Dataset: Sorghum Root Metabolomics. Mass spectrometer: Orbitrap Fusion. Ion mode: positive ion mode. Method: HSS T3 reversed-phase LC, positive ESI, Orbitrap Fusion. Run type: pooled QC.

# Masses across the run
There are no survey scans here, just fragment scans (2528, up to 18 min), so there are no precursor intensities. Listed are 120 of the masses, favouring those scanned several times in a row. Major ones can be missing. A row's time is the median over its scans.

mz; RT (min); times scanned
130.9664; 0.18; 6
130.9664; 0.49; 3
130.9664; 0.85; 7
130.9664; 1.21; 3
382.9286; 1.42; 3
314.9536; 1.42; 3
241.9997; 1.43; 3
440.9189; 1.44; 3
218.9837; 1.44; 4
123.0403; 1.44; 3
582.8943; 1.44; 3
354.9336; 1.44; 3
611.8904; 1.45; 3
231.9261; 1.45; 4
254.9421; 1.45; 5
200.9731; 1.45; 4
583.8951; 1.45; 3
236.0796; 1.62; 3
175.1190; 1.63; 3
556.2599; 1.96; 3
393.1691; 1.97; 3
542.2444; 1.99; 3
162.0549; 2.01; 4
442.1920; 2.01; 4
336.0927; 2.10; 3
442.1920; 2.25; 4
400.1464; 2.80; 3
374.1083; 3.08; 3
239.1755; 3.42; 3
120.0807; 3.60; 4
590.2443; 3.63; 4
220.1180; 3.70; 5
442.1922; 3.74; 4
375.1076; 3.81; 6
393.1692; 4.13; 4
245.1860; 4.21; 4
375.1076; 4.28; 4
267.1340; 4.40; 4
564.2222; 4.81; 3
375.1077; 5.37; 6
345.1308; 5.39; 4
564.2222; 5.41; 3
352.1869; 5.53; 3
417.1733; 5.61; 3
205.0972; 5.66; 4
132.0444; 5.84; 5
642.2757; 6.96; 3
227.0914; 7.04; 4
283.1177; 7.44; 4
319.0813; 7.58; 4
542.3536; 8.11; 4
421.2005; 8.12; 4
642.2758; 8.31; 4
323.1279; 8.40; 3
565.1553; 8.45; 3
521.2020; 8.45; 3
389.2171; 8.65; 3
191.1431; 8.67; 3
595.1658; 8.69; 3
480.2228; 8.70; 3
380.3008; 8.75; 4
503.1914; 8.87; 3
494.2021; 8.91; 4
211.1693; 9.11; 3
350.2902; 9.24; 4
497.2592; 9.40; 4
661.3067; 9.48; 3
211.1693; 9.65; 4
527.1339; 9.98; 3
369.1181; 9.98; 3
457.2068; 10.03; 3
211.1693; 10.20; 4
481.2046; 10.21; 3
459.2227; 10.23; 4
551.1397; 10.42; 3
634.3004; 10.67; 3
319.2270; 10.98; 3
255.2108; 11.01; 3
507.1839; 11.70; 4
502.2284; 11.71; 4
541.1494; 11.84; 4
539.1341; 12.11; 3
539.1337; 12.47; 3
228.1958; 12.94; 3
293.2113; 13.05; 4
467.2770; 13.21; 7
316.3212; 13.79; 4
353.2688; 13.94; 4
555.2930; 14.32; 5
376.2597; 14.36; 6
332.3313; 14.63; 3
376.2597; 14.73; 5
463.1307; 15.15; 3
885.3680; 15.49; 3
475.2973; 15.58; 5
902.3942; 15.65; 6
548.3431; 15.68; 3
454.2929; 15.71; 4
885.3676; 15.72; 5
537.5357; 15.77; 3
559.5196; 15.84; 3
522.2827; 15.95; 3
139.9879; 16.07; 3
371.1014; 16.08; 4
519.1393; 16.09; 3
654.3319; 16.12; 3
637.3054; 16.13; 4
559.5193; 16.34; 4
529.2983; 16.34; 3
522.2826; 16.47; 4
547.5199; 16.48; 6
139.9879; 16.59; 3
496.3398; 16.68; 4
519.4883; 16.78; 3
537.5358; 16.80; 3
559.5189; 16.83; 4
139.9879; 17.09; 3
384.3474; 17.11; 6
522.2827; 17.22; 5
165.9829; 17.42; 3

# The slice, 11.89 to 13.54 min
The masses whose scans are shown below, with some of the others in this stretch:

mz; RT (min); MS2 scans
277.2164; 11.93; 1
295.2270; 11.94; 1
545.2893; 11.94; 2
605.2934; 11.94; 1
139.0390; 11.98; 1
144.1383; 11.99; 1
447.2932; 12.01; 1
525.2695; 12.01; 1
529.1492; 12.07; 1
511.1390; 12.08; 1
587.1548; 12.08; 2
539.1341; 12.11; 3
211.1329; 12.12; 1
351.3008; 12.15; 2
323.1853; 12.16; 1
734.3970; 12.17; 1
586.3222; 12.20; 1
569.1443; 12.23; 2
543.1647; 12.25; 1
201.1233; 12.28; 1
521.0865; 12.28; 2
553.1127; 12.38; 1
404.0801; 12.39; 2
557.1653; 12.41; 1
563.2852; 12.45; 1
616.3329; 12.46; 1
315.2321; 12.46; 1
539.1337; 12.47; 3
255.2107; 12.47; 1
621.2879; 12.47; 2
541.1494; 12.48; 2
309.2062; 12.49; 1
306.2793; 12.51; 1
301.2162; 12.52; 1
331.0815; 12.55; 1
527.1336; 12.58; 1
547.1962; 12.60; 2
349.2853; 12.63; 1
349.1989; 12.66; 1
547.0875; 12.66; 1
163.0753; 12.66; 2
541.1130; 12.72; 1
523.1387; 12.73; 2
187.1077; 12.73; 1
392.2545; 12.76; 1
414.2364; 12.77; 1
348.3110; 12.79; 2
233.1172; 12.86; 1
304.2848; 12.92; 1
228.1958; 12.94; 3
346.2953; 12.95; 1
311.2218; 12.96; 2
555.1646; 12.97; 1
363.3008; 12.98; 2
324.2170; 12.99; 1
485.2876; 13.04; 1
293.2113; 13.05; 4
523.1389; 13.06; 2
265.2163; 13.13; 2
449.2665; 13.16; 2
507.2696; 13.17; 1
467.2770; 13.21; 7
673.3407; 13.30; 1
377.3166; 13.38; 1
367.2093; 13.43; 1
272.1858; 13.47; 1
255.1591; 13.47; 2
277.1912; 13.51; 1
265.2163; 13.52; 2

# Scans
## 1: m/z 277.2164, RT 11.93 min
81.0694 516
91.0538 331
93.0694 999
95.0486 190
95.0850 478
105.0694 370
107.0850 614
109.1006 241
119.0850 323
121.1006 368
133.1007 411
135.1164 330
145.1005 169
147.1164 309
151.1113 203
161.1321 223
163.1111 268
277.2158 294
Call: Composition C18H29O2+; not identified further. Confidence 1.00.
Peak formulas, by exact mass: 277.2158: C18H29O2+ (precursor); 163.1111: C11H15O+; 161.1321: C12H17+; 151.1113: C10H15O+; 147.1164: C11H15+; 145.1005: C11H13+; 135.1164: C10H15+; 133.1007: C10H13+; 121.1006: C9H13+; 119.0850: C9H11+; 109.1006: C8H13+; 107.0850: C8H11+; 105.0694: C8H9+; 95.0850: C7H11+; 95.0486: C6H7O+; 93.0694: C7H9+; 91.0538: C7H7+; 81.0694: C6H9+

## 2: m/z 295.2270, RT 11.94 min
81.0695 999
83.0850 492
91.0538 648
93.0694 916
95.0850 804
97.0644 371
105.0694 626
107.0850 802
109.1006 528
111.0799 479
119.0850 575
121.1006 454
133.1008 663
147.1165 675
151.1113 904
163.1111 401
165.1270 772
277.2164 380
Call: Composition C18H31O3+; not identified further. Confidence 1.00.
Peak formulas, by exact mass: 165.1270: C11H17O+; 163.1111: C11H15O+; 151.1113: C10H15O+; 147.1165: C11H15+; 133.1008: C10H13+; 121.1006: C9H13+; 119.0850: C9H11+; 111.0799: C7H11O+; 109.1006: C8H13+; 107.0850: C8H11+; 105.0694: C8H9+; 97.0644: C6H9O+; 95.0850: C7H11+; 93.0694: C7H9+; 91.0538: C7H7+; 83.0850: C6H11+; 81.0695: C6H9+

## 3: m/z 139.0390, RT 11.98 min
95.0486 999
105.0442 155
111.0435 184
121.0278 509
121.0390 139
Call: Likely formula C7H6O3 ([M+H]+, ion C7H7O3+). Confidence 1.00. Likely class: Benzene and substituted derivatives.
Candidates for C7H6O3 [M+H]+, with the chance of each: 4-Hydroxybenzoic acid, O=C(O)c1ccc(O)cc1 (0.23); 3-hydroxybenzoic acid, O=C(O)c1cccc(O)c1 (0.12); Salicylic acid, O=C(O)c1ccccc1O (0.03); something else (0.62)
Peak formulas, by exact mass: 121.0278: C7H5O2+ (H2O lost); 111.0435: C6H7O2+ (CO lost); 95.0486: C6H7O+ (CO2 lost)

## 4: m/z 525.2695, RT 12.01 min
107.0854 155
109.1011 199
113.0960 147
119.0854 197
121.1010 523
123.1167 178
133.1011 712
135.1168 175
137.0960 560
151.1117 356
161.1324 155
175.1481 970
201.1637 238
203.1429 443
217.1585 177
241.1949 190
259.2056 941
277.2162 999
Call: Composition C27H41O10+; not identified further. Confidence 0.92.
Peak formulas, by exact mass: 277.2162: C18H29O2+; 259.2056: C18H27O+; 241.1949: C18H25+; 217.1585: C15H21O+; 203.1429: C14H19O+; 201.1637: C15H21+; 175.1481: C13H19+; 161.1324: C12H17+; 151.1117: C10H15O+; 137.0960: C9H13O+; 135.1168: C10H15+; 133.1011: C10H13+; 123.1167: C9H15+; 121.1010: C9H13+; 119.0854: C9H11+; 113.0960: C7H13O+; 109.1011: C8H13+; 107.0854: C8H11+

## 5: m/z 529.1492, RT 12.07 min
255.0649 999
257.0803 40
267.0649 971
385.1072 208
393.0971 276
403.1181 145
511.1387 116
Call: Likely formula C30H24O9 ([M+H]+, ion C30H25O9+). Confidence 0.96.
Candidates for C30H24O9 [M+H]+, with the chance of each: Mahuannin D, Oc1ccc(C2Oc3c(c(O)cc4c3C3CC(c5ccc(O)cc5)(Oc5cc(O)cc(O)c53)O4)CC2O)cc1 (0.26); Oc1ccc(C2Oc3c(cc(O)c4c3C3CC(c5ccc(O)cc5)(Oc5cc(O)cc(O)c53)O4)CC2O)cc1 (in silico) (0.06); something else (0.68)
Peak formulas, by exact mass: 267.0649: C16H11O4+; 257.0803: C15H13O4+; 255.0649: C15H11O4+

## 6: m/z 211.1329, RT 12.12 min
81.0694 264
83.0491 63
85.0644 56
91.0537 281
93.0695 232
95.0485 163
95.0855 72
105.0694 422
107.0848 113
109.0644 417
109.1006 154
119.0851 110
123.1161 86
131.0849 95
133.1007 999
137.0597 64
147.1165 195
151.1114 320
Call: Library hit: Jasmonic acid; C12H18O3; [M+H]+; CCC=CCC1C(=O)CCC1CC(=O)O. Stereochemistry is not determined. Compound class: Lipids and lipid-like molecules > Fatty Acyls.
Peak formulas, by exact mass: 151.1114: C10H15O+ (C2H4O2 lost); 147.1165: C11H15+ (CH2O2 + H2O lost); 137.0597: C8H9O2+ (C4H10O lost); 133.1007: C10H13+ (C2H6O3 lost); 131.0849: C10H11+; 123.1161: C9H15+ (C3H4O3 lost); 119.0851: C9H11+ (C3H8O3 lost); 109.1006: C8H13+; 109.0644: C7H9O+; 107.0848: C8H11+; 105.0694: C8H9+; 95.0855: C7H11+; 95.0485: C6H7O+; 93.0695: C7H9+; 91.0537: C7H7+; 85.0644: C5H9O+; 83.0491: C5H7O+; 81.0694: C6H9+

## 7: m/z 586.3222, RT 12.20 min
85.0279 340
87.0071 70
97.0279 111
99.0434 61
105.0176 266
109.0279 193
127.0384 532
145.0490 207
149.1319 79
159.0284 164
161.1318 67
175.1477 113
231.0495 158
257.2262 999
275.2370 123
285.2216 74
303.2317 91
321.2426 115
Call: Likely formula C29H44O11 ([M+NH4]+, ion C29H48NO11+). Confidence 0.97.
Peak formulas, by exact mass: 303.2317: C20H31O2+; 257.2262: C19H29+; 231.0495: C9H11O7+; 175.1477: C13H19+; 161.1318: C12H17+; 159.0284: C6H7O5+; 149.1319: C11H17+; 145.0490: C6H9O4+; 127.0384: C6H7O3+; 109.0279: C6H5O2+; 105.0176: C3H5O4+; 99.0434: C5H7O2+; 97.0279: C5H5O2+; 87.0071: C3H3O3+; 85.0279: C4H5O2+

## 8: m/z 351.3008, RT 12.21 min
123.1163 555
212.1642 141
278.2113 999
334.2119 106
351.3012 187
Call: Likely formula C21H38N2O2 ([M+H]+, ion C21H39N2O2+). Confidence 0.94.
Candidates for C21H38N2O2 [M+H]+, with the chance of each: CCCCCCCCC1CC(=O)N(C2CC(C)(C)NC(C)(C)C2)C1=O (0.23); CCC1C(=O)N(C2CC(C)(C)NC(C)(C)C2)C(=O)C1C(C)(CC)CC (0.05); CCC(C)(C)CC1C(=O)N(C2CC(C)(C)NC(C)(C)C2)C(=O)C1(C)C (0.04); something else (0.68)
Peak formulas, by exact mass: 351.3012: C21H39N2O2+ (precursor); 278.2113: C17H28NO2+ (C4H11N lost); 212.1642: C12H22NO2+; 123.1163: C9H15+

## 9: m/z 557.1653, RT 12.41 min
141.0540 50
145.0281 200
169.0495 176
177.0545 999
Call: Composition C28H29O12+; not identified further. Confidence 0.91. Likely class: Cinnamic acids and derivatives.
Peak formulas, by exact mass: 177.0545: C10H9O3+; 169.0495: C8H9O4+; 145.0281: C9H5O2+; 141.0540: C7H9O3+

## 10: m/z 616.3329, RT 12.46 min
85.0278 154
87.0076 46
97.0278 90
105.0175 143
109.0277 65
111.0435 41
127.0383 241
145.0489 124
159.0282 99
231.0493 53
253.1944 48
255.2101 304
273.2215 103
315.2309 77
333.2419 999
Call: Likely formula C30H46O12 ([M+NH4]+, ion C30H50NO12+). Confidence 0.99. Likely class: Prenol lipids.
Peak formulas, by exact mass: 333.2419: C21H33O3+; 315.2309: C21H31O2+; 255.2101: C19H27+; 253.1944: C19H25+; 231.0493: C9H11O7+; 159.0282: C6H7O5+; 145.0489: C6H9O4+; 127.0383: C6H7O3+; 111.0435: C6H7O2+; 109.0277: C6H5O2+; 105.0175: C3H5O4+; 97.0278: C5H5O2+; 87.0076: C3H3O3+; 85.0278: C4H5O2+

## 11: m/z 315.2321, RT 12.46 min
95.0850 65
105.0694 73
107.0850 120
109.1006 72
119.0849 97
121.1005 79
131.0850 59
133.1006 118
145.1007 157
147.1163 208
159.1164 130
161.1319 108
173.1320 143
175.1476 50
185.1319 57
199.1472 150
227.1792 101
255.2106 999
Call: Composition C21H31O2+; not identified further. Confidence 1.00.
Peak formulas, by exact mass: 255.2106: C19H27+ (C2H4O2 lost); 227.1792: C17H23+ (C4H8O2 lost); 199.1472: C15H19+; 185.1319: C14H17+; 175.1476: C13H19+; 173.1320: C13H17+; 161.1319: C12H17+; 159.1164: C12H15+; 147.1163: C11H15+; 145.1007: C11H13+; 133.1006: C10H13+; 131.0850: C10H11+; 121.1005: C9H13+; 119.0849: C9H11+; 109.1006: C8H13+; 107.0850: C8H11+; 105.0694: C8H9+; 95.0850: C7H11+

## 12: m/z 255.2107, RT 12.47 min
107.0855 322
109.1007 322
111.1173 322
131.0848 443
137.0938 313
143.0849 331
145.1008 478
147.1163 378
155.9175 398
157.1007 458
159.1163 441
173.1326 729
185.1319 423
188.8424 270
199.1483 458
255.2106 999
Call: Composition C19H27+; not identified further. Confidence 0.98.
Candidates, with the chance of each: 18-Norabieta-8,11,13-trien-4-ol, CC(C)c1ccc2c(c1)CCC1C(C)(O)CCCC21C as [M+H-H2O]+ (0.16); C=C1CCCC2(C)c3ccc(C(C)C)cc3CCC12 as [M+H]+ (0.07); C=C(C)C=CC=C(C)C=CC1=C(C)C(O)CCC1(C)C as [M+H-H2O]+ (0.06); CC(C=CC1=C(C)CCCC1(C)C)=CC=CC=CCO as [M+H-H2O]+ (0.05); CC(C=CC=CC=CC1=C(C)CCCC1(C)C)=CCO as [M+H-H2O]+ (0.05); something else (0.61)
Peak formulas, by exact mass: 255.2106: C19H27+ (precursor); 199.1483: C15H19+ (C4H8 lost); 185.1319: C14H17+ (C5H10 lost); 173.1326: C13H17+ (C6H10 lost); 159.1163: C12H15+ (C7H12 lost); 157.1007: C12H13+ (C7H14 lost); 147.1163: C11H15+; 145.1008: C11H13+; 143.0849: C11H11+; 131.0848: C10H11+; 111.1173: C8H15+; 109.1007: C8H13+; 107.0855: C8H11+

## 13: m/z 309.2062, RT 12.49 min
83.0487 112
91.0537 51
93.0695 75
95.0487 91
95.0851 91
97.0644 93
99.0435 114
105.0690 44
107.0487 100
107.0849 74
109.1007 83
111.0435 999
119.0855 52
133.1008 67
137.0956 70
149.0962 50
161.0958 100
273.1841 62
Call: Composition C18H29O4+; not identified further. Confidence 0.99.
Peak formulas, by exact mass: 273.1841: C18H25O2+ (2 H2O lost); 161.0958: C11H13O+; 149.0962: C10H13O+; 137.0956: C9H13O+; 133.1008: C10H13+; 119.0855: C9H11+; 111.0435: C6H7O2+; 109.1007: C8H13+; 107.0849: C8H11+; 107.0487: C7H7O+; 105.0690: C8H9+; 99.0435: C5H7O2+; 97.0644: C6H9O+; 95.0851: C7H11+; 95.0487: C6H7O+; 93.0695: C7H9+; 91.0537: C7H7+; 83.0487: C5H7O+

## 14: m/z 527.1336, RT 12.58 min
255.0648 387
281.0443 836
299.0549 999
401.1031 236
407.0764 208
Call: Likely formula C30H22O9 ([M+H]+, ion C30H23O9+). Confidence 0.91. Likely class: 2-arylbenzofuran flavonoids.
Candidates for C30H22O9 [M+H]+, with the chance of each: Daphnodorin A, O=C(c1c(O)cc(O)cc1O)c1c(-c2ccc(O)cc2)oc2cc(O)c3c(c12)OC(c1ccc(O)cc1)CC3 (0.48); something else (0.52)
Peak formulas, by exact mass: 299.0549: C16H11O6+; 281.0443: C16H9O5+; 255.0648: C15H11O4+

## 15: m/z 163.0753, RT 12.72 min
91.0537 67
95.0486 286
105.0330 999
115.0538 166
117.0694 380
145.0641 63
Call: Composition C10H11O2+; not identified further. Confidence 1.00.
Candidates for C10H10O2 [M+H]+, with the chance of each: Allyl benzoate, C=CCOC(=O)c1ccccc1 (0.48); Benzoylacetone, CC(=O)CC(=O)c1ccccc1 (0.17); something else (0.35)
Peak formulas, by exact mass: 145.0641: C10H9O+ (H2O lost); 117.0694: C9H9+ (CH2O2 lost); 115.0538: C9H7+ (CH4O2 lost); 105.0330: C7H5O+ (C3H6O lost); 95.0486: C6H7O+ (C4H4O lost); 91.0537: C7H7+ (C3H4O2 lost)

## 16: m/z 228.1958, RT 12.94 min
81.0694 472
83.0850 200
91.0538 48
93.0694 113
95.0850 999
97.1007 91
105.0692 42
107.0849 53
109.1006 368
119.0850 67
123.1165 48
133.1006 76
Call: Composition C13H26NO2+; not identified further. Confidence 1.00.
Peak formulas, by exact mass: 133.1006: C10H13+; 123.1165: C9H15+; 119.0850: C9H11+; 109.1006: C8H13+; 107.0849: C8H11+; 105.0692: C8H9+; 97.1007: C7H13+; 95.0850: C7H11+; 93.0694: C7H9+; 91.0538: C7H7+; 83.0850: C6H11+; 81.0694: C6H9+

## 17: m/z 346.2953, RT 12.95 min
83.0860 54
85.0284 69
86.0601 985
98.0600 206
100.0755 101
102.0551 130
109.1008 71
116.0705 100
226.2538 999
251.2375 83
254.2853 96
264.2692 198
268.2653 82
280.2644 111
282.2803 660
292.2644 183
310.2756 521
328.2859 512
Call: Best ion formula, uncertain: C19H40NO4+. This spectrum alone may not be enough to confirm it.

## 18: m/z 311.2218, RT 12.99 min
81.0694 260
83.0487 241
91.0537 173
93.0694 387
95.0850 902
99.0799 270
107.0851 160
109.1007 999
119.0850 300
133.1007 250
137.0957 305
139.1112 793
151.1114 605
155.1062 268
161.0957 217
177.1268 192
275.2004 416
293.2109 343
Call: Composition C18H31O4+; not identified further. Confidence 1.00.
Peak formulas, by exact mass: 293.2109: C18H29O3+ (H2O lost); 275.2004: C18H27O2+ (2 H2O lost); 177.1268: C12H17O+; 161.0957: C11H13O+; 155.1062: C9H15O2+; 151.1114: C10H15O+; 139.1112: C9H15O+; 137.0957: C9H13O+; 133.1007: C10H13+; 119.0850: C9H11+; 109.1007: C8H13+; 107.0851: C8H11+; 99.0799: C6H11O+; 95.0850: C7H11+; 93.0694: C7H9+; 91.0537: C7H7+; 83.0487: C5H7O+; 81.0694: C6H9+

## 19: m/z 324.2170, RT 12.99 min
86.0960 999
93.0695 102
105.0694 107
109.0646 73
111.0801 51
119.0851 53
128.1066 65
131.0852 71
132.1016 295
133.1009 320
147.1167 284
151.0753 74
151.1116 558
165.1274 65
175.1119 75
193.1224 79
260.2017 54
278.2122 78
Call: [M+H]+ of JA-L-Ile (C18H29NO4); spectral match. O=C1CCC(CC(=O)NC(C(=O)O)C(C)CC)C1CC=CCC Isomers are not excluded. Belongs to Carboxylic acids and derivatives.
Peak formulas, by exact mass: 193.1224: C12H17O2+; 175.1119: C12H15O+; 165.1274: C11H17O+; 151.1116: C10H15O+; 147.1167: C11H15+; 133.1009: C10H13+; 132.1016: C6H14NO2+; 131.0852: C10H11+; 128.1066: C7H14NO+; 119.0851: C9H11+; 111.0801: C7H11O+; 109.0646: C7H9O+; 105.0694: C8H9+; 93.0695: C7H9+; 86.0960: C5H12N+

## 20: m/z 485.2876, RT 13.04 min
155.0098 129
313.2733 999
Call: Tentative: LPG 16:0 (C22H45O9P, [M+H]+). Belongs to lysophosphatidylglycerol.
Peak formulas, by exact mass: 313.2733: C19H37O3+; 155.0098: C3H8O5P+

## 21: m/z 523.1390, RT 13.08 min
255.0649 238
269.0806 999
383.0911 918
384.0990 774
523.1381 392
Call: Best ion formula, uncertain: C31H23O8+. Confidence 0.62.
Peak formulas, by exact mass: 523.1381: C31H23O8+ (precursor); 384.0990: C24H16O5+•; 383.0911: C24H15O5+; 269.0806: C16H13O4+; 255.0649: C15H11O4+

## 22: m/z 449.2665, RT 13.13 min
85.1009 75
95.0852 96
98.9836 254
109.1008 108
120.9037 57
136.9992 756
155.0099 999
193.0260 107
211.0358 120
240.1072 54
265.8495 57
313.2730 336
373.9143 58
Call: Best ion formula, uncertain: C22H42O7P+. This ion alone may not settle the call. Confidence 0.78.
Peak formulas, by exact mass: 313.2730: C19H37O3+; 211.0358: C6H12O6P+; 193.0260: C6H10O5P+; 155.0099: C3H8O5P+; 136.9992: C3H6O4P+; 109.1008: C8H13+; 98.9836: H4O4P+; 95.0852: C7H11+; 85.1009: C6H13+

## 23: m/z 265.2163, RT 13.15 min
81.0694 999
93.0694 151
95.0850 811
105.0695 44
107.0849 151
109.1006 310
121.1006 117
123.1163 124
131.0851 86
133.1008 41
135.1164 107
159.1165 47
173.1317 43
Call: Composition C17H29O2+; not identified further. Confidence 1.00. Likely class: Fatty Acyls.
Peak formulas, by exact mass: 135.1164: C10H15+; 133.1008: C10H13+; 131.0851: C10H11+; 123.1163: C9H15+; 121.1006: C9H13+; 109.1006: C8H13+; 107.0849: C8H11+; 105.0695: C8H9+; 95.0850: C7H11+; 93.0694: C7H9+; 81.0694: C6H9+

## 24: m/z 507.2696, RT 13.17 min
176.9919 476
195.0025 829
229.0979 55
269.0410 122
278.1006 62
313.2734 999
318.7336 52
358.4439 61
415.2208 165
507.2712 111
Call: [M+Na]+ of LPG 16:0, C22H45O9P. Confidence 0.91.
Peak formulas, by exact mass: 507.2712: C22H45NaO9P+ (precursor); 415.2208: C19H37NaO6P+ (C3H8O3 lost); 313.2734: C19H37O3+; 195.0025: C3H9NaO6P+; 176.9919: C3H7NaO5P+

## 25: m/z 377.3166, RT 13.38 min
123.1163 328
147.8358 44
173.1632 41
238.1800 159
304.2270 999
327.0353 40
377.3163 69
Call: Likely formula C23H40N2O2 ([M+H]+, ion C23H41N2O2+). Confidence 0.94.
Peak formulas, by exact mass: 377.3163: C23H41N2O2+ (precursor); 304.2270: C19H30NO2+ (C4H11N lost); 238.1800: C14H24NO2+; 173.1632: C9H21N2O+; 123.1163: C9H15+

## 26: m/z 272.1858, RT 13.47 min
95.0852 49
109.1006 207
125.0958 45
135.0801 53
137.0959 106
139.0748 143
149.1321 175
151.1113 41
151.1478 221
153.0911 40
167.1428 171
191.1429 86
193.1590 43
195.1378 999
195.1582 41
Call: Likely formula C14H22O4 ([M+NH4]+, ion C14H26NO4+). Confidence 0.97.
Peak formulas, by exact mass: 195.1378: C12H19O2+ (C2H7NO2 lost); 193.1590: C13H21O+ (CH5NO3 lost); 191.1429: C13H19O+; 167.1428: C11H19O+; 153.0911: C9H13O2+; 151.1478: C11H19+; 151.1113: C10H15O+; 149.1321: C11H17+; 139.0748: C8H11O2+; 137.0959: C9H13O+; 135.0801: C9H11O+; 125.0958: C8H13O+; 109.1006: C8H13+; 95.0852: C7H11+

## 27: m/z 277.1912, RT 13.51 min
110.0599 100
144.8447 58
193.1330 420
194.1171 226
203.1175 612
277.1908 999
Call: Likely formula C16H24N2O2 ([M+H]+, ion C16H25N2O2+). Confidence 0.98.
Candidates for C16H24N2O2 [M+H]+, with the chance of each: CC(C)(C)C(=O)Nc1cccc(NC(=O)C(C)(C)C)c1 (0.21); CC(C)(C)C(=O)Nc1ccc(NC(=O)C(C)(C)C)cc1 (0.09); something else (0.70)
Peak formulas, by exact mass: 277.1908: C16H25N2O2+ (precursor); 203.1175: C12H15N2O+ (C4H10O lost); 194.1171: C11H16NO2+ (C5H9N lost); 193.1330: C11H17N2O+ (C5H8O lost); 110.0599: C6H8NO+

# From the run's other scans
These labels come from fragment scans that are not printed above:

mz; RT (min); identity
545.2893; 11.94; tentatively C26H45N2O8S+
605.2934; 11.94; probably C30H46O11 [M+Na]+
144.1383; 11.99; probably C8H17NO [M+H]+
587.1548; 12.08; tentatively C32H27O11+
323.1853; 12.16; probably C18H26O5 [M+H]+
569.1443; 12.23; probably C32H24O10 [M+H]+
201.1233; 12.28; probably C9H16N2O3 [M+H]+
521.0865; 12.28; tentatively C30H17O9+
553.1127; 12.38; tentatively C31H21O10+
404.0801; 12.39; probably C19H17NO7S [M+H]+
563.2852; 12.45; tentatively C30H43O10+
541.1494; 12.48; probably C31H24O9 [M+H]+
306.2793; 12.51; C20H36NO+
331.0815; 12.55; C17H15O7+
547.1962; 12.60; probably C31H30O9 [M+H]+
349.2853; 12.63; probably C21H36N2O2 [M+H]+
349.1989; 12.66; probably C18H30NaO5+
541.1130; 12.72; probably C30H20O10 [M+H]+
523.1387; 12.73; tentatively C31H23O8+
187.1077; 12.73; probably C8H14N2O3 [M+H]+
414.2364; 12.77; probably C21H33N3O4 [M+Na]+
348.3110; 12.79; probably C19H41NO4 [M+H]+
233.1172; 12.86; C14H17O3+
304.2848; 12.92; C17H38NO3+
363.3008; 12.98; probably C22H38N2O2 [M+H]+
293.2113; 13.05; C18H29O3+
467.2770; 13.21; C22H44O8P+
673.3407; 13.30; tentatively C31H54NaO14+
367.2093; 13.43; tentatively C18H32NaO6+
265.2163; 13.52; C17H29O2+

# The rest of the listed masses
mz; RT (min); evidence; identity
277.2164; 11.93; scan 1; C18H29O2+
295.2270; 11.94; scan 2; C18H31O3+
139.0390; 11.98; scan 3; probably C7H6O3 [M+H]+
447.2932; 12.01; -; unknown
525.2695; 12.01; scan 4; C27H41O10+
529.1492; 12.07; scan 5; probably C30H24O9 [M+H]+
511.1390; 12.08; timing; probably [M+H-H2O]+ of the molecule that gives 529.1492 (C30H24O9)
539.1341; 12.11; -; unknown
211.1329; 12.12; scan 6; putatively Jasmonic acid, C12H18O3 [M+H]+
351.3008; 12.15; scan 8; probably C21H38N2O2 [M+H]+
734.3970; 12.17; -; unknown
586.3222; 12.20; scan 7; probably C29H44O11 [M+NH4]+
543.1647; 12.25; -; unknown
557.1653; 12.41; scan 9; C28H29O12+
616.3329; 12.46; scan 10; probably C30H46O12 [M+NH4]+
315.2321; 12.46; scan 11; C21H31O2+
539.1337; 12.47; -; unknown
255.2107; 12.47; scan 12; C19H27+
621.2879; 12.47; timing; probably [M+Na]+ of the molecule that gives 616.3329 (C30H46O12)
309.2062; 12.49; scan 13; C18H29O4+
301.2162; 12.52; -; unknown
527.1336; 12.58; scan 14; probably C30H22O9 [M+H]+
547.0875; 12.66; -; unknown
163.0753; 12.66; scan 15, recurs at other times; C10H11O2+ (perhaps background, or a peak's tail)
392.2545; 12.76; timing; probably [M+H]+ of the molecule that gives 414.2364 (C21H33N3O4)
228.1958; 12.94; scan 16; C13H26NO2+
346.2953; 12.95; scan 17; tentatively C19H40NO4+
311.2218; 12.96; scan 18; C18H31O4+
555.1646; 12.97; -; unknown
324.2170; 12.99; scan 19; putatively JA-L-Ile or an isomer, C18H29NO4 [M+H]+
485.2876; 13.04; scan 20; tentatively LPG 16:0 or an isomer, C22H45O9P [M+H]+
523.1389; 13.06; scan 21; tentatively C31H23O8+
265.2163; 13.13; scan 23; C17H29O2+
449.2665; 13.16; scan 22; tentatively C22H42O7P+
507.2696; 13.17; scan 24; LPG 16:0, C22H45O9P [M+Na]+
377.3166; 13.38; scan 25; probably C23H40N2O2 [M+H]+
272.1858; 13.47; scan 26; probably C14H22O4 [M+NH4]+
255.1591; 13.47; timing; probably [M+H]+ of the molecule that gives 272.1858 (C14H22O4)
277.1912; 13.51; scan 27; probably C16H24N2O2 [M+H]+

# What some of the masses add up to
- At 12.07 min, 2 masses probably come from one molecule, C30H24O9: 529.1492 [M+H]+ and 511.1390 [M+H-H2O]+.
- At 12.46 min, 2 masses probably come from one molecule, C30H46O12: 616.3329 [M+NH4]+ and 621.2879 [M+Na]+.
- At 12.77 min, 2 masses probably come from one molecule, C21H33N3O4: 414.2364 [M+Na]+ and 392.2545 [M+H]+.
- At 13.47 min, 2 masses probably come from one molecule, C14H22O4: 272.1858 [M+NH4]+ and 255.1591 [M+H]+.